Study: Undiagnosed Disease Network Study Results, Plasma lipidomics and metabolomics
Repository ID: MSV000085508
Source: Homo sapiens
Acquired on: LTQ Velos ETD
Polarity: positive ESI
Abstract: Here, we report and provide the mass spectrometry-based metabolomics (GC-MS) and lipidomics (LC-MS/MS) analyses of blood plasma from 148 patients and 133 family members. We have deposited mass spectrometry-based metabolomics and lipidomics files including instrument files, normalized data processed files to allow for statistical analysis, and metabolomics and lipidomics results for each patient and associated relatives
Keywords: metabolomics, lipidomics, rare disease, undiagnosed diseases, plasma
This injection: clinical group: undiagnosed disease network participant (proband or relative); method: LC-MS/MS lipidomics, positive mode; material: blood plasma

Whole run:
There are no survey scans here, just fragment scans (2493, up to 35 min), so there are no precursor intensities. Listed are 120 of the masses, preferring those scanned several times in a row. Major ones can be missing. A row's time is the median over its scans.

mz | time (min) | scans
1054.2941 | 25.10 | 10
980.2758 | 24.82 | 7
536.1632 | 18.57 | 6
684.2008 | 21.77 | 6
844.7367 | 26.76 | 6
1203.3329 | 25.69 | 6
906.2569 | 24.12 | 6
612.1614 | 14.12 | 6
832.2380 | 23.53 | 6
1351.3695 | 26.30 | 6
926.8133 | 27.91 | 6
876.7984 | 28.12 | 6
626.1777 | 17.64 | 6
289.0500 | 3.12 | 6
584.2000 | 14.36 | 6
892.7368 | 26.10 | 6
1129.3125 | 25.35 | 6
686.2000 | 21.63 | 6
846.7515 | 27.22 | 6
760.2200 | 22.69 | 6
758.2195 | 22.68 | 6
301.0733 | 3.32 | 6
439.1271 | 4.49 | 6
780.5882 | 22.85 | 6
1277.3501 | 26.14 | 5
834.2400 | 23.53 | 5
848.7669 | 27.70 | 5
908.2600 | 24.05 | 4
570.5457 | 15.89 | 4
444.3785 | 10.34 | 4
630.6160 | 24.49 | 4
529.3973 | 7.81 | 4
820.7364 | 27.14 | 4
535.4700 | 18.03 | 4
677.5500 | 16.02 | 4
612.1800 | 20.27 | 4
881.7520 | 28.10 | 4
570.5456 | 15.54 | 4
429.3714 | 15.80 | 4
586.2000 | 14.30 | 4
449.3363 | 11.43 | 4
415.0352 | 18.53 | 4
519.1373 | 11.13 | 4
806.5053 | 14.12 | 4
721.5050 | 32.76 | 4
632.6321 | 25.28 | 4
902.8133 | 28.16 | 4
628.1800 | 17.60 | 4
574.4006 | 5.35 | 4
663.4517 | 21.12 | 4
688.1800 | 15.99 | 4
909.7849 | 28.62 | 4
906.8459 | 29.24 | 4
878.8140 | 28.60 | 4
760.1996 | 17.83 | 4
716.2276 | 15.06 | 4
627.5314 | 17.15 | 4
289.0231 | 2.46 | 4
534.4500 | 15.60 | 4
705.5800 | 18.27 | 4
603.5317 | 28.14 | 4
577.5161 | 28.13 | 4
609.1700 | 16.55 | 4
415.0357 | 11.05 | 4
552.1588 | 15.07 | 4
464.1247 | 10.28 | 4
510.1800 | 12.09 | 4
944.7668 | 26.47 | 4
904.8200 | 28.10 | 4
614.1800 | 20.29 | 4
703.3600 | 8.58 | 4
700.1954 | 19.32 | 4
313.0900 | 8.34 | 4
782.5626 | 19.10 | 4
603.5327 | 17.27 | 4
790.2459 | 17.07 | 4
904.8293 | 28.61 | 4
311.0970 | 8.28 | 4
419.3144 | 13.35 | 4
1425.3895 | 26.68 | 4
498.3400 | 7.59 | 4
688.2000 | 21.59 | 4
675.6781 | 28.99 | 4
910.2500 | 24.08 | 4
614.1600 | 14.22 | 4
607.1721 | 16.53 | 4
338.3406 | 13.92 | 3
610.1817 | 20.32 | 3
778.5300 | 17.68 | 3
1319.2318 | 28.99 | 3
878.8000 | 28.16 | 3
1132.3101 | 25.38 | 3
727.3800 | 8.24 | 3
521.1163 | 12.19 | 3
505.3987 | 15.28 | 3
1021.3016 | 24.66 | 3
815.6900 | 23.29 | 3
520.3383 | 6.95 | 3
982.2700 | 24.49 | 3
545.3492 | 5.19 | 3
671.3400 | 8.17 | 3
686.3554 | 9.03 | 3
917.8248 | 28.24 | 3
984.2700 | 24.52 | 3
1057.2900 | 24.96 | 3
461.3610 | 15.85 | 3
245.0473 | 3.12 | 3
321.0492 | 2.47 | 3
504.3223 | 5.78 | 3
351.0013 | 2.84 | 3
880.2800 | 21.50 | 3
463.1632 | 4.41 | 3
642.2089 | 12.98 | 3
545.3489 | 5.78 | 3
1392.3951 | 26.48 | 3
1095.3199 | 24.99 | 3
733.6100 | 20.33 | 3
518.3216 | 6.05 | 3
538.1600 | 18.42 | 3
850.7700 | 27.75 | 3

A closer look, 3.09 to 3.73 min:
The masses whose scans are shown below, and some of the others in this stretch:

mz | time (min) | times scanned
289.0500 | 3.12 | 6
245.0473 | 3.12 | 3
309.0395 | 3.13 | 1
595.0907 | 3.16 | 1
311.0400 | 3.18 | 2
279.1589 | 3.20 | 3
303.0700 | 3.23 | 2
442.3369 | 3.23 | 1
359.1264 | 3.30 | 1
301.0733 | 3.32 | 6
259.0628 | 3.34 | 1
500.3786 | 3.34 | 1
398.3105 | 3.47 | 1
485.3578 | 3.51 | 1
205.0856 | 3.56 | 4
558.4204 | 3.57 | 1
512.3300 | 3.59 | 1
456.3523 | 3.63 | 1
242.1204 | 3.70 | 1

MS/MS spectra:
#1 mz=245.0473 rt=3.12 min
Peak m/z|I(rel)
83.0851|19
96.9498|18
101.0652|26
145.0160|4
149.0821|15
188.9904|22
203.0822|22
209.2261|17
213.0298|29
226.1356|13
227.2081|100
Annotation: Fragments with one fitting formula: 83.0851 C6H11+.

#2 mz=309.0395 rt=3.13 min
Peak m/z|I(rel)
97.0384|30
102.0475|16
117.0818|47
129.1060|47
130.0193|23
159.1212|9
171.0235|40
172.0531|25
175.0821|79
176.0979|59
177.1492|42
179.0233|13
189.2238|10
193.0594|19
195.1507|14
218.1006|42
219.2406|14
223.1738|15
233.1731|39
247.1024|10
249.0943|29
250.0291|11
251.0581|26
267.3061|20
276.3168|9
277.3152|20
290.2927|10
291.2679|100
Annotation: No confident match or formula.

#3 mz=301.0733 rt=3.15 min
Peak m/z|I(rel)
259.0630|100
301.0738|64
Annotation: [M+H]+ of C16H13ClN2O2, probably Clobazam, CN1C(=O)CC(=O)N(c2ccccc2)c2cc(Cl)ccc21. A better scan would help confirm this. (p = 0.76).
Fragment ions: 301.0738: precursor; 259.0630: C14H12ClN2O+
Structure candidates for C16H13ClN2O2 [M+H]+, most likely first: 76% Clobazam, CN1C(=O)CC(=O)N(c2ccccc2)c2cc(Cl)ccc21; 24% other

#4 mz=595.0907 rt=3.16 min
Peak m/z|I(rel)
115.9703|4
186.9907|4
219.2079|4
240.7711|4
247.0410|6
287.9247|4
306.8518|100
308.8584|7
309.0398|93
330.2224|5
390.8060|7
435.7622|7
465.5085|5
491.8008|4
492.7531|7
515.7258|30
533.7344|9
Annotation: Likely inorganic or metal-containing ion. (p = 0.65)

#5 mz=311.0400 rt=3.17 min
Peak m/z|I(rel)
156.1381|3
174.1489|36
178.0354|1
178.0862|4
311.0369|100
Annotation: No annotation.

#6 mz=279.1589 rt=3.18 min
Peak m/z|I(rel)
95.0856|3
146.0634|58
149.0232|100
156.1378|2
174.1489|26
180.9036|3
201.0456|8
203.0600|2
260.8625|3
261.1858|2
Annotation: Likely formula C16H22O4 ([M+H]+, ion C16H23O4+). (p = 0.84). Likely class: Benzene and substituted derivatives. A better scan would help confirm this.
Fragment ions: 149.0232: C8H5O3+
Structure candidates for C16H22O4 [M+H]+, most likely first: 24% Dibutyl phthalate, CCCCOC(=O)c1ccccc1C(=O)OCCCC; 5% Diisobutyl phthalate, CC(C)COC(=O)c1ccccc1C(=O)OCC(C)C; 5% Octyl hydrogen phthalate, CCCCCCCCOC(=O)c1ccccc1C(=O)O; 66% other

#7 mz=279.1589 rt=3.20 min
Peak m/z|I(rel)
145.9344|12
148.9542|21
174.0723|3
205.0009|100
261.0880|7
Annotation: Ion formula probably C16H23O4+. A better scan would help confirm this. Much of the strong signal is not assigned to this ion.

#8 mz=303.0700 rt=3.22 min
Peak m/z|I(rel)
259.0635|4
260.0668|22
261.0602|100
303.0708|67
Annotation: Ion formula probably C16H14ClN2O2+. What was isolated is the M+2 isotope of that ion.

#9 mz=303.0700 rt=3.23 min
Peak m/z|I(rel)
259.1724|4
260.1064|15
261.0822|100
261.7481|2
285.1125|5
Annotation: Ion formula probably C16H14ClN2O2+. What was isolated is the M+2 isotope of that ion.

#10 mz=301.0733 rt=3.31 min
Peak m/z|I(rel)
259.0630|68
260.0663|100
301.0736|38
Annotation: [M+H]+ of C16H13ClN2O2, probably Clobazam, CN1C(=O)CC(=O)N(c2ccccc2)c2cc(Cl)ccc21.

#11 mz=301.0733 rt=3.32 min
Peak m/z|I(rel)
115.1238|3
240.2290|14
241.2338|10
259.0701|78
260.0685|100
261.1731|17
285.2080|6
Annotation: Ion formula probably C16H14ClN2O2+. A better scan would help confirm this. Much of the strong signal is not assigned to this ion.

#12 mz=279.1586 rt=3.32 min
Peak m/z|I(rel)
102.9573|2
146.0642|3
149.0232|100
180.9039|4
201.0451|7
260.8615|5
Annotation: Likely formula C16H22O4 ([M+H]+, ion C16H23O4+). (p = 0.87). Likely class: Benzene and substituted derivatives.
Fragment ions: 149.0232: C8H5O3+

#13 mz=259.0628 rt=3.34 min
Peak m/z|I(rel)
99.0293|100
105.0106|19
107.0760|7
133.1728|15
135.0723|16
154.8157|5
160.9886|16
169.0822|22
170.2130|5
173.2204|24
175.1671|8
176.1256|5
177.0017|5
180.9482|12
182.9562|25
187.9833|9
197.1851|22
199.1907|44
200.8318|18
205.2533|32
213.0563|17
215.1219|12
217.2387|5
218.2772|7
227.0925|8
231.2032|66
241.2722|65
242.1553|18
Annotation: Ion formula probably C14H12ClN2O+. Possibly formed in the source.

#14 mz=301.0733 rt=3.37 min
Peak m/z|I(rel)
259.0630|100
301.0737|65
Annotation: [M+H]+ of C16H13ClN2O2, probably Clobazam, CN1C(=O)CC(=O)N(c2ccccc2)c2cc(Cl)ccc21. (p = 0.83).
Fragment ions: 301.0737: precursor; 259.0630: C14H12ClN2O+
Structure candidates for C16H13ClN2O2 [M+H]+, most likely first: 83% Clobazam, CN1C(=O)CC(=O)N(c2ccccc2)c2cc(Cl)ccc21; 17% other

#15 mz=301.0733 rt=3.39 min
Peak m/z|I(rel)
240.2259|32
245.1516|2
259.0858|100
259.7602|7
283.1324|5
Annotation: Ion formula probably C16H14ClN2O2+. A better scan would help confirm this. Much of the strong signal is not assigned to this ion.

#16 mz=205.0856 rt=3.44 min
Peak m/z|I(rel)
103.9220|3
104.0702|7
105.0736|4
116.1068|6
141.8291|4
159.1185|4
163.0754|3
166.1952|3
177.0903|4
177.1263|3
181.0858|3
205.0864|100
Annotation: Ion formula probably C12H13O3+. A better scan would help confirm this.

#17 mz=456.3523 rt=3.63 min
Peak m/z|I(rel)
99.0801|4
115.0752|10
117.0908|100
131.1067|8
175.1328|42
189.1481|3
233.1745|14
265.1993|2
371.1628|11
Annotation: Likely formula C22H46O8 ([M+NH4]+, ion C22H50NO8+). (p = 0.97). Likely class: Organooxygen compounds.
Fragment ions: 233.1745: C12H25O4+; 175.1328: C9H19O3+; 131.1067: C7H15O2+; 117.0908: C6H13O2+; 115.0752: C6H11O2+
Structure candidates for C22H46O8 [M+NH4]+, most likely first: 9% COC(C)COC(C)COC(C)COC(C)COC(C)COC(C)COC(C)CO; 7% COCC(C)OCC(C)OCC(C)OCC(C)OCC(C)OCC(C)OCC(C)O; 84% other

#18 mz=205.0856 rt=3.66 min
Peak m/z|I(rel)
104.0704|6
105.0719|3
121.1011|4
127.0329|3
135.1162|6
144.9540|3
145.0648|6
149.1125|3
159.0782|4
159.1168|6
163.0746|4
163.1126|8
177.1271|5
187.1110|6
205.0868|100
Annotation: Ion formula probably C12H13O3+. A better scan would help confirm this.

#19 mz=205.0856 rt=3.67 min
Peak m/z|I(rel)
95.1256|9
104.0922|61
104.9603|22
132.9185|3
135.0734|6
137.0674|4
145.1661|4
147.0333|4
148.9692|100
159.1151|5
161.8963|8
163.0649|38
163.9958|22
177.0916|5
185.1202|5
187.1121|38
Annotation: Ion formula probably C12H13O3+. A better scan would help confirm this. Much of the strong signal is not assigned to this ion.

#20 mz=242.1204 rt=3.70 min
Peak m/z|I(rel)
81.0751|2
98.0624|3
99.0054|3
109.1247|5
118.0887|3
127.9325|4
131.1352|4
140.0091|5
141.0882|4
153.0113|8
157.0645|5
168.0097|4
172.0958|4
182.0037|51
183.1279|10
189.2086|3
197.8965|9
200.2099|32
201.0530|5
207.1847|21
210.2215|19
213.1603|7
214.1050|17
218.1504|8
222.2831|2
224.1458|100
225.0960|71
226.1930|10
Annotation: Ion formula probably C12H20NO2S+. A better scan would help confirm this. Much of the strong signal is not assigned to this ion.

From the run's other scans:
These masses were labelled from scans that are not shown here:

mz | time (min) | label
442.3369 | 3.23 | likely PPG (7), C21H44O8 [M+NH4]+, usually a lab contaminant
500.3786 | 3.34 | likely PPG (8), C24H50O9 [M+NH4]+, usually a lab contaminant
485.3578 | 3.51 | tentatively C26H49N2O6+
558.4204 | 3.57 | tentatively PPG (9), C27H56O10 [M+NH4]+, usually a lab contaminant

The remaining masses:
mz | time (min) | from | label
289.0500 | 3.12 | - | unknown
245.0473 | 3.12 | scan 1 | unknown
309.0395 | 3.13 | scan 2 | unknown
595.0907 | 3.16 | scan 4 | probably an inorganic or metal-containing ion
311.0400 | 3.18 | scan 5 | unknown
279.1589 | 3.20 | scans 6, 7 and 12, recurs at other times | probably C16H22O4 [M+H]+ (perhaps background, or a peak's tail)
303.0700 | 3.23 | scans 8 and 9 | perhaps an isotope peak of C16H14ClN2O2+
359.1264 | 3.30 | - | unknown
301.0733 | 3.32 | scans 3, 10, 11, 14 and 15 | likely Clobazam, C16H13ClN2O2 [M+H]+
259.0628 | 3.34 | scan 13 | tentatively C14H12ClN2O+
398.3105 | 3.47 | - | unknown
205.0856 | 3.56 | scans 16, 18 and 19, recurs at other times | tentatively C12H13O3+ (perhaps background, or a peak's tail)
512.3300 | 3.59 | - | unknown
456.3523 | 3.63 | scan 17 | probably C22H46O8 [M+NH4]+
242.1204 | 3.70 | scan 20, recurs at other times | tentatively C12H20NO2S+ (the spectrum may be mixed) (perhaps background, or a peak's tail)